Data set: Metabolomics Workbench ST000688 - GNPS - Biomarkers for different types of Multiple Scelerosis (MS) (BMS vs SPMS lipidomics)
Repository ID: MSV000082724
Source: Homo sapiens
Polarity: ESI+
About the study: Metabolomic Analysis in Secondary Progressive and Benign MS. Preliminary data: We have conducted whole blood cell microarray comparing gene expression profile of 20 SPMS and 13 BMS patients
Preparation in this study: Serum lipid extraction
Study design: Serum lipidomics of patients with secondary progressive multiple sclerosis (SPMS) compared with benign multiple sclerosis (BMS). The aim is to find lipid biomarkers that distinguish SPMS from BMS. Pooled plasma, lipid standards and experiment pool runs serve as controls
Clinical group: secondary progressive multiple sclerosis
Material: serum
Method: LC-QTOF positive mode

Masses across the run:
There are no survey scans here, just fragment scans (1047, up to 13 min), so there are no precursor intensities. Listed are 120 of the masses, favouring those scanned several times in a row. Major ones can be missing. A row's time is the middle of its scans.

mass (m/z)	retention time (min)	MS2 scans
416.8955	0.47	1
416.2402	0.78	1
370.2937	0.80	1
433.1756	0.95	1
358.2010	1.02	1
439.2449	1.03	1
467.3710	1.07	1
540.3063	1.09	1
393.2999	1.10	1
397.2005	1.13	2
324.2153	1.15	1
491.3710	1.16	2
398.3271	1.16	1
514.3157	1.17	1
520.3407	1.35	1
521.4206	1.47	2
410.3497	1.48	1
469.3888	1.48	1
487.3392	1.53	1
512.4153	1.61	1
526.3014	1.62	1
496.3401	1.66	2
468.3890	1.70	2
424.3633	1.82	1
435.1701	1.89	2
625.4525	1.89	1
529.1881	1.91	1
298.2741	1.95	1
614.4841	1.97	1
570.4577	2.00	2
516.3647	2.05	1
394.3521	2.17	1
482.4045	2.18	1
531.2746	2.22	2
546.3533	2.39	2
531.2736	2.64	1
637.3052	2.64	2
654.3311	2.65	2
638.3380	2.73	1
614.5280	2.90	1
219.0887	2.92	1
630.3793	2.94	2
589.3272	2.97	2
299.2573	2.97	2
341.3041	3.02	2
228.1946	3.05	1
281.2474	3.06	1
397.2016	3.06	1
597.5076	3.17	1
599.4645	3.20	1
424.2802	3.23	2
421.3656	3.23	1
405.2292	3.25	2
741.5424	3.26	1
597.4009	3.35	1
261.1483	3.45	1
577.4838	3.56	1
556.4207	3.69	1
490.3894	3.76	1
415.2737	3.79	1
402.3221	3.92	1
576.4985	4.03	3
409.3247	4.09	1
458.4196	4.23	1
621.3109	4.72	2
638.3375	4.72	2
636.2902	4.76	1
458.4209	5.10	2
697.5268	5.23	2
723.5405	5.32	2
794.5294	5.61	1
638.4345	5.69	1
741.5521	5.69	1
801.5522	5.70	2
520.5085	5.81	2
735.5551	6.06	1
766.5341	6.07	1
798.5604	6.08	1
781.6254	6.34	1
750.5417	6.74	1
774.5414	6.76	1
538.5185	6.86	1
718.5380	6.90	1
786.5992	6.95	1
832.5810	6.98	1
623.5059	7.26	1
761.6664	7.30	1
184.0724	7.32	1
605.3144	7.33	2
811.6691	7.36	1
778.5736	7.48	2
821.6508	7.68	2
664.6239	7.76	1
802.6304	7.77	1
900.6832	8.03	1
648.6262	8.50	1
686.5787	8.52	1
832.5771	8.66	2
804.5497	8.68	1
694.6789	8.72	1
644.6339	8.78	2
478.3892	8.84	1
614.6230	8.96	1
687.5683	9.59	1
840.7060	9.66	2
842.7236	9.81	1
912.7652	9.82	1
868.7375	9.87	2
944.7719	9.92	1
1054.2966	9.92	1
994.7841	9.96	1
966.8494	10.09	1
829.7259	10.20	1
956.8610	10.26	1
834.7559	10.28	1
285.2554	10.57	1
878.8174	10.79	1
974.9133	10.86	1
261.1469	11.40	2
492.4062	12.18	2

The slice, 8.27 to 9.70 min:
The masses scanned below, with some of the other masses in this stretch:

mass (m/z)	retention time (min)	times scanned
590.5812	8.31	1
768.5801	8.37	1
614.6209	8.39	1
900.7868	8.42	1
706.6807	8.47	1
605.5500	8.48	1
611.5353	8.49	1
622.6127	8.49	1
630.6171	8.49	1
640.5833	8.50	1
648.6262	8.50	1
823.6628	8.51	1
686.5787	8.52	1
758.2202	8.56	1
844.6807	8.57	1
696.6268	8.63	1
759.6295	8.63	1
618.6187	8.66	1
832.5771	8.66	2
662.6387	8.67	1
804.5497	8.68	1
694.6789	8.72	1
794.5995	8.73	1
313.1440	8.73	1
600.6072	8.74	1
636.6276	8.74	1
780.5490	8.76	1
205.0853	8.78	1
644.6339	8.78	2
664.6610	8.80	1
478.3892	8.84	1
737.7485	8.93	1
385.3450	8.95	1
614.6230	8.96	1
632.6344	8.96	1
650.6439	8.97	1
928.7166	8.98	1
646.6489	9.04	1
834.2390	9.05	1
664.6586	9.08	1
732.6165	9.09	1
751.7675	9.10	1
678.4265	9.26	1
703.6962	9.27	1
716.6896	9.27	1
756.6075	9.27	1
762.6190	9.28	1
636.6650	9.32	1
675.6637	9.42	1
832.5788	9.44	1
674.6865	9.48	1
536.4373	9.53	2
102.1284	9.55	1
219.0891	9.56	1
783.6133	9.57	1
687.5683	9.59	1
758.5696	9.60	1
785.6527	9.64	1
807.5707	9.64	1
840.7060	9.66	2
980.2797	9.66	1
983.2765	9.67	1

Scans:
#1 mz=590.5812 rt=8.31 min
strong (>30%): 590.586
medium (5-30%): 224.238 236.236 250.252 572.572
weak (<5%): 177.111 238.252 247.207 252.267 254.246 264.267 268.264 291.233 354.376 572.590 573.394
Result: Tentatively the lipid Cer 39:1;O2 (C39H77NO3, [M+H-H2O]+). Estimated probability 0.55.
Peak formulas, by exact mass: m/z 224.238 C15H30N+; m/z 236.236 C16H30N+; m/z 238.252 C16H32N+; m/z 247.207 C17H27O+; m/z 250.252 C17H32N+; m/z 252.267 C17H34N+; m/z 254.246 C16H32NO+; m/z 264.267 C18H34N+; m/z 268.264 C17H34NO+; m/z 291.233 C19H31O2+; m/z 572.572 C39H74NO+; m/z 590.586 C39H76NO2+ precursor

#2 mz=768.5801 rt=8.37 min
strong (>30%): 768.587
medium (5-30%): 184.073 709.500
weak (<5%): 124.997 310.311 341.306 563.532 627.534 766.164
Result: Tentative composition C42H84NNaO7P+. Estimated probability 0.72.
Peak formulas, by exact mass: m/z 310.311 C20H40NO+; m/z 341.306 C21H41O3+; m/z 768.587 C42H84NNaO7P+ precursor

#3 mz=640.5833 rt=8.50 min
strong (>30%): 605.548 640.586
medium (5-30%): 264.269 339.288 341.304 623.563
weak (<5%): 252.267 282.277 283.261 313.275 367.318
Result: The ion is C39H78NO5+. Estimated probability 1.00.
Peak formulas, by exact mass: m/z 264.269 C18H34N+; m/z 339.288 C21H39O3+; m/z 341.304 C21H41O3+; m/z 605.548 C39H73O4+; m/z 623.563 C39H75O5+; m/z 640.586 C39H78NO5+ precursor

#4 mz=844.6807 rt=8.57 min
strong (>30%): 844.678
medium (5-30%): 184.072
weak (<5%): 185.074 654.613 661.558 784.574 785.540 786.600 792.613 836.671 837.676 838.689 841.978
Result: Level 3: PC 40:1 | C48H94NO8P | [M+H]+.
Peak formulas, by exact mass: m/z 184.072 C5H15NO4P+; m/z 786.600 C44H85NO8P+; m/z 844.678 C48H95NO8P+ precursor

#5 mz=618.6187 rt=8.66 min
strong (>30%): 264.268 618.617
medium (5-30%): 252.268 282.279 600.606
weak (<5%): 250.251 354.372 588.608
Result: Level 3: Cer 18:1;O2/23:0 | C41H81NO3 | [M+H-H2O]+. Double-bond positions are not determined.
Peak formulas, by exact mass: m/z 250.251 C17H32N+; m/z 252.268 C17H34N+; m/z 264.268 C18H34N+; m/z 282.279 C18H36NO+; m/z 588.608 C40H78NO+; m/z 600.606 C41H78NO+; m/z 618.617 C41H80NO2+ precursor

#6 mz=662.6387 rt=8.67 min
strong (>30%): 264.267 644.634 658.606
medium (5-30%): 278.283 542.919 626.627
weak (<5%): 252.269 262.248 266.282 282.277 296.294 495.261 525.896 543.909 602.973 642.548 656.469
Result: C43H84NO3+; most likely C43H83NO3 as [M+H]+. No structure assigned. Estimated probability 0.94.
Peak formulas, by exact mass: m/z 264.267 C18H34N+; m/z 266.282 C18H36N+; m/z 278.283 C19H36N+; m/z 282.277 C18H36NO+; m/z 626.627 C43H80NO+; m/z 644.634 C43H82NO2+

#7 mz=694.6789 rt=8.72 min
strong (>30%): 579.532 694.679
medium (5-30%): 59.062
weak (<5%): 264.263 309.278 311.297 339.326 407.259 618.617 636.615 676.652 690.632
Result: Likely inorganic or metal-containing ion. Estimated probability 0.80.

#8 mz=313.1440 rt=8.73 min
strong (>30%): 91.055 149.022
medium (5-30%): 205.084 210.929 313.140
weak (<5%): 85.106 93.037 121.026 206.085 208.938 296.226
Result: [M+H]+ of C19H20O4; probably Benzyl butyl phthalate, CCCCOC(=O)c1ccccc1C(=O)OCc1ccccc1 or a near isomer. Estimated probability 0.81. Likely class: Benzene and substituted derivatives.
Peak formulas, by exact mass: m/z 91.055 C7H7+; m/z 149.022 C8H5O3+; m/z 205.084 C12H13O3+; m/z 313.140 C19H21O4+ precursor
Candidates for C19H20O4 [M+H]+, with the chance of each: Benzyl butyl phthalate, CCCCOC(=O)c1ccccc1C(=O)OCc1ccccc1 (0.45); none of these (0.55)

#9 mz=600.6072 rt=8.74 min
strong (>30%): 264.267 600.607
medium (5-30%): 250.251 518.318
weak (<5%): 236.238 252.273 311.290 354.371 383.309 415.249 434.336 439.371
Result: Comes out with scan 5, and together they fit one molecule, C41H81NO3, as [M+H-H2O]+ there and [M+H-2H2O]+ here. The ion is then C41H78NO+.
Peak formulas, by exact mass: m/z 236.238 C16H30N+; m/z 250.251 C17H32N+; m/z 264.267 C18H34N+; m/z 600.607 C41H78NO+ precursor

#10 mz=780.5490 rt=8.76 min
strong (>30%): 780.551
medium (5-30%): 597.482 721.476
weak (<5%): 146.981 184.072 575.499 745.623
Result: Tentative composition C42H80NNaO8P+. This scan alone may not settle the call. Estimated probability 0.55.
Peak formulas, by exact mass: m/z 146.981 C2H5NaO4P+; m/z 721.476 C39H71NaO8P+; m/z 780.551 C42H80NNaO8P+ precursor

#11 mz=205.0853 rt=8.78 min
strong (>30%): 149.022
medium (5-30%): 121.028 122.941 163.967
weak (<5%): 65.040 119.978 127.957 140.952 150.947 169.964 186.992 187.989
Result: [M+H-H2O]+ of C12H14O4; probably Monobutyl phthalate, CCCCOC(=O)c1ccccc1C(=O)O or a near isomer. Estimated probability 0.83.
Peak formulas, by exact mass: m/z 121.028 C7H5O2+; m/z 149.022 C8H5O3+
Candidates for C12H14O4 [M+H-H2O]+, with the chance of each: Monobutyl phthalate, CCCCOC(=O)c1ccccc1C(=O)O (0.39); none of these (0.61)

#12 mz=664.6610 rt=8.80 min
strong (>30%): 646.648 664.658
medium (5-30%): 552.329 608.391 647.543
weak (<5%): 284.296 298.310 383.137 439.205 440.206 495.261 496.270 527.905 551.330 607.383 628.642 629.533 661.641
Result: Losses from the precursor: H2O to 646.648. Formula candidates: C43H86NO3+ 0.88. Top candidate: [M+H]+ of C43H85NO3. Assuming C43H86NO3+: peaks explained: 646.648 C43H84NO2+, 298.310 C19H40NO+.

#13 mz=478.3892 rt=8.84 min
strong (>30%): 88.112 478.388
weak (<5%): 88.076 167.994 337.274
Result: Tentative composition C29H52NO4+. Estimated probability 0.87.
Peak formulas, by exact mass: m/z 88.076 C4H10NO+; m/z 88.112 C5H14N+; m/z 478.388 C29H52NO4+ precursor

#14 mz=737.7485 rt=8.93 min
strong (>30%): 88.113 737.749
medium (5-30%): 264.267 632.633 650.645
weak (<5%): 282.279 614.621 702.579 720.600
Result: Small ions: 88.113 C5H14N+. Formula candidates: C47H97N2O3+ 0.40.

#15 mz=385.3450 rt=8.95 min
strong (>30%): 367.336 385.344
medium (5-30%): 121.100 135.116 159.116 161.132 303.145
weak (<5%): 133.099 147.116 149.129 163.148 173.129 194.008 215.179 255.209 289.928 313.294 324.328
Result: The ion is C27H45O+. Estimated probability 0.99. Likely class: Steroids and steroid derivatives.
Peak formulas, by exact mass: m/z 121.100 C9H13+; m/z 135.116 C10H15+; m/z 147.116 C11H15+; m/z 159.116 C12H15+; m/z 161.132 C12H17+; m/z 163.148 C12H19+; m/z 215.179 C16H23+; m/z 255.209 C19H27+; m/z 367.336 C27H43+; m/z 385.344 C27H45O+ precursor

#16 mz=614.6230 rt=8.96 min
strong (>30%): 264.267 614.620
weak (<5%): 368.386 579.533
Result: Tentative composition C42H80NO+. Estimated probability 0.68.
Peak formulas, by exact mass: m/z 264.267 C18H34N+; m/z 614.620 C42H80NO+ precursor

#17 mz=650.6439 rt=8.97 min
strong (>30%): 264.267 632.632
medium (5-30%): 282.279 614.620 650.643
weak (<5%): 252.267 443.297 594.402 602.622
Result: Level 3: Cer 18:1;O2/24:0 | C42H83NO3 | [M+H]+.
Peak formulas, by exact mass: m/z 252.267 C17H34N+; m/z 264.267 C18H34N+; m/z 282.279 C18H36NO+; m/z 614.620 C42H80NO+; m/z 632.632 C42H82NO2+; m/z 650.643 C42H84NO3+ precursor

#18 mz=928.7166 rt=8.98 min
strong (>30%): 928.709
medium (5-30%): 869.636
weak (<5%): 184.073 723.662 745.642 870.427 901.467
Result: C54H100NNaO7P+; most likely C54H100NO7P as [M+Na]+. No structure assigned. Estimated probability 0.93.
Peak formulas, by exact mass: m/z 869.636 C51H91NaO7P+; m/z 928.709 C54H100NNaO7P+ precursor

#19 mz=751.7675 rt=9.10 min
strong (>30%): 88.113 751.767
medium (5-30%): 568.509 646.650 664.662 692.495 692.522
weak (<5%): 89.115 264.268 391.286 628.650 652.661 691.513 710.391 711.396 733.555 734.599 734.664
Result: Small ions: 88.113 C5H14N+. Formula candidates: C48H99N2O3+ 0.10.

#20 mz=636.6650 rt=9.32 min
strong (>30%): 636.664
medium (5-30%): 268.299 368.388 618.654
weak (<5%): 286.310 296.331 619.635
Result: Tentatively N-[(2S,3R)-3-hydroxyoctadecan-2-yl]tetracosanamide, CCCCCCCCCCCCCCCCCCCCCCCC(=O)NC(C)C(O)CCCCCCCCCCCCCCC or a related isomer (C42H85NO2, [M+H]+). Estimated probability 0.53.
Peak formulas, by exact mass: m/z 268.299 C18H38N+; m/z 286.310 C18H40NO+; m/z 368.388 C24H50NO+; m/z 618.654 C42H84NO+; m/z 619.635 C42H83O2+; m/z 636.664 C42H86NO2+ precursor

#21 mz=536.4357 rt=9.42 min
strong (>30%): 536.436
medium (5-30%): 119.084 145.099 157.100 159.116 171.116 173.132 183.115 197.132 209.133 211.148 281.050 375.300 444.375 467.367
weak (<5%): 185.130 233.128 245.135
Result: Small ions: 173.132 C13H17+, 171.116 C13H15+.

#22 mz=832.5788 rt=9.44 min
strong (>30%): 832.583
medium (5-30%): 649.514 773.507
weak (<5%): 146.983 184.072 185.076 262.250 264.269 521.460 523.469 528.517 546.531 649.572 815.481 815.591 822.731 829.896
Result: C46H84NNaO8P+; most likely C46H84NO8P as [M+Na]+. No structure assigned. Estimated probability 0.75. Likely class: Glycerophospholipids.
Peak formulas, by exact mass: m/z 146.983 C4H4O4P+; m/z 262.250 C16H33NNa+; m/z 264.269 C18H34N+; m/z 528.517 C36H66NO+; m/z 773.507 C43H75NaO8P+; m/z 832.583 C46H84NNaO8P+ precursor

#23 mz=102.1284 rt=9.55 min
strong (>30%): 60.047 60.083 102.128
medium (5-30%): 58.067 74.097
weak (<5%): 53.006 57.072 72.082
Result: Tentative composition C6H16N+. Some main peaks are unassigned, so the spectrum may be mixed.

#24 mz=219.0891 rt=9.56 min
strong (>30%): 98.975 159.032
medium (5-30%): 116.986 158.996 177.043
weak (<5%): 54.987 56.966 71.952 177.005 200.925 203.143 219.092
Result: Likely metal adduct ion. Estimated probability 0.71.

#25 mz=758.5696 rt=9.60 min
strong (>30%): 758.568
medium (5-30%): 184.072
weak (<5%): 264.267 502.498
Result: C42H81NO8P+; most likely C42H80NO8P as [M+H]+. No structure assigned. Estimated probability 0.98. Likely class: Glycerophospholipids.
Peak formulas, by exact mass: m/z 184.072 C5H15NO4P+; m/z 264.267 C18H34N+; m/z 502.498 C34H64NO+; m/z 758.568 C42H81NO8P+ precursor

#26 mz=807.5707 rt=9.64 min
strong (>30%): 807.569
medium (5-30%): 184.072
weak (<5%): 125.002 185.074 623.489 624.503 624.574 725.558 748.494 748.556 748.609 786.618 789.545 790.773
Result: Tentatively the lipid PC 38:6 (C46H80NO8P, [M+H]+). What was isolated is the M+1 isotope of that ion. Estimated probability 0.51.

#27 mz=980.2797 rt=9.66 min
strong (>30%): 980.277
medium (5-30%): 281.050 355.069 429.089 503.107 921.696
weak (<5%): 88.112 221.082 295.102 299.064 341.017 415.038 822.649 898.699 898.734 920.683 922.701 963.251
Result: Losses from the precursor: NH3 to 963.251. Small ions: 88.112 C5H14N+.

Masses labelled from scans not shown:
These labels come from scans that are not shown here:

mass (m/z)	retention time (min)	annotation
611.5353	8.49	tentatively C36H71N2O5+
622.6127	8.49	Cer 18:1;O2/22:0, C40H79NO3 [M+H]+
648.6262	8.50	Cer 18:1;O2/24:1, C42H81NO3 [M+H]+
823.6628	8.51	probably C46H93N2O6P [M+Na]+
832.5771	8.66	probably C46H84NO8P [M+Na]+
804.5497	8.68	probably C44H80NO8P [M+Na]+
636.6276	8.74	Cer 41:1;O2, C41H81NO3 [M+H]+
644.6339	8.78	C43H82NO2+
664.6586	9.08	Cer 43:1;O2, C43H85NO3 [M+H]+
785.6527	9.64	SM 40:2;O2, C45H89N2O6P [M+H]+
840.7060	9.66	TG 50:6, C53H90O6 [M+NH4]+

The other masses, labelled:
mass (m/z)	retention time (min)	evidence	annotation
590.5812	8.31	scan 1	tentatively Cer 39:1;O2, C39H77NO3 [M+H-H2O]+
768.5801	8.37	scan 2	tentatively C42H84NNaO7P+
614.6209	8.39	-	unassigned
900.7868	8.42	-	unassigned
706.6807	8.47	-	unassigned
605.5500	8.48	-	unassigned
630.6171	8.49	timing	probably [M+H-H2O]+ of the molecule that gives 648.6262 (Cer 18:1;O2/24:1)
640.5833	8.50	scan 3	C39H78NO5+
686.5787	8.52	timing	probably [M+K]+ of the molecule that gives 648.6262 (Cer 18:1;O2/24:1)
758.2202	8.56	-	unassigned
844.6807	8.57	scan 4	PC 40:1, C48H94NO8P [M+H]+
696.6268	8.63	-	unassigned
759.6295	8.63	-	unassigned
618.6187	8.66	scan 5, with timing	probably [M+H-H2O]+ of the molecule that gives 636.6276 (Cer 41:1;O2)
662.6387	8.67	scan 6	probably C43H83NO3 [M+H]+
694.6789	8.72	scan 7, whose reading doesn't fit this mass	unassigned
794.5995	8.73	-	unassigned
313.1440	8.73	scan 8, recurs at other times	likely Benzyl butyl phthalate or an isomer, C19H20O4 [M+H]+, usually a lab contaminant (perhaps background, or a peak's tail)
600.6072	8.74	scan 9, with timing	probably [M+H-2H2O]+ of the molecule that gives 636.6276 (Cer 41:1;O2)
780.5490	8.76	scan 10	tentatively C42H80NNaO8P+
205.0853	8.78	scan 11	likely Monobutyl phthalate or an isomer, C12H14O4 [M+H-H2O]+, usually a lab contaminant
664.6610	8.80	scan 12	unassigned
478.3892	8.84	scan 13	tentatively C29H52NO4+
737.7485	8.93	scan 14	unassigned
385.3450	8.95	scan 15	C27H45O+
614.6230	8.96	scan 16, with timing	probably [M+H-2H2O]+ of the molecule that gives 650.6439 (Cer 18:1;O2/24:0)
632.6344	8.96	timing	probably [M+H-H2O]+ of the molecule that gives 650.6439 (Cer 18:1;O2/24:0)
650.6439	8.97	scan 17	Cer 18:1;O2/24:0, C42H83NO3 [M+H]+
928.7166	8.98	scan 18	probably C54H100NO7P [M+Na]+
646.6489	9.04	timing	probably [M+H-H2O]+ of the molecule that gives 664.6586 (Cer 43:1;O2)
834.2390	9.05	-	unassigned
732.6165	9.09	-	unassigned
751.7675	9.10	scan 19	unassigned
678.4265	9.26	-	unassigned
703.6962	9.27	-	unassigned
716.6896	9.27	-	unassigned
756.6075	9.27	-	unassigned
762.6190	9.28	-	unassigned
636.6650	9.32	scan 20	tentatively N-[(2S,3R)-3-hydroxyoctadecan-2-yl]tetracosanamide or an isomer, C42H85NO2 [M+H]+
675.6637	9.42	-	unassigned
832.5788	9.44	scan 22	probably C46H84NO8P [M+Na]+
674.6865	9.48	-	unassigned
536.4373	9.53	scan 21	unassigned
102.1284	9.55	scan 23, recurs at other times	tentatively C6H16N+ (the spectrum may be mixed) (perhaps background, or a peak's tail)
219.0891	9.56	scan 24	probably a metal adduct ion
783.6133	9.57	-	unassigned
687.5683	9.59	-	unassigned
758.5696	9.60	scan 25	probably C42H80NO8P [M+H]+
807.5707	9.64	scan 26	perhaps an isotope peak of C46H81NO8P+
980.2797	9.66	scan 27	unassigned
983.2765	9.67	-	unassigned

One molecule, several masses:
- At 8.50 min, 3 masses probably come from one molecule, Cer 18:1;O2/24:1 (C42H81NO3): 648.6262 [M+H]+, 686.5787 [M+K]+ and 630.6171 [M+H-H2O]+.
- At 8.74 min, 3 masses probably come from one molecule, Cer 41:1;O2 (C41H81NO3): 636.6276 [M+H]+, 618.6187 [M+H-H2O]+ and 600.6072 [M+H-2H2O]+.
- At 8.97 min, 3 masses probably come from one molecule, Cer 18:1;O2/24:0 (C42H83NO3): 650.6439 [M+H]+, 632.6344 [M+H-H2O]+ and 614.6230 [M+H-2H2O]+.
- At 9.08 min, 2 masses probably come from one molecule, Cer 43:1;O2 (C43H85NO3): 664.6586 [M+H]+ and 646.6489 [M+H-H2O]+.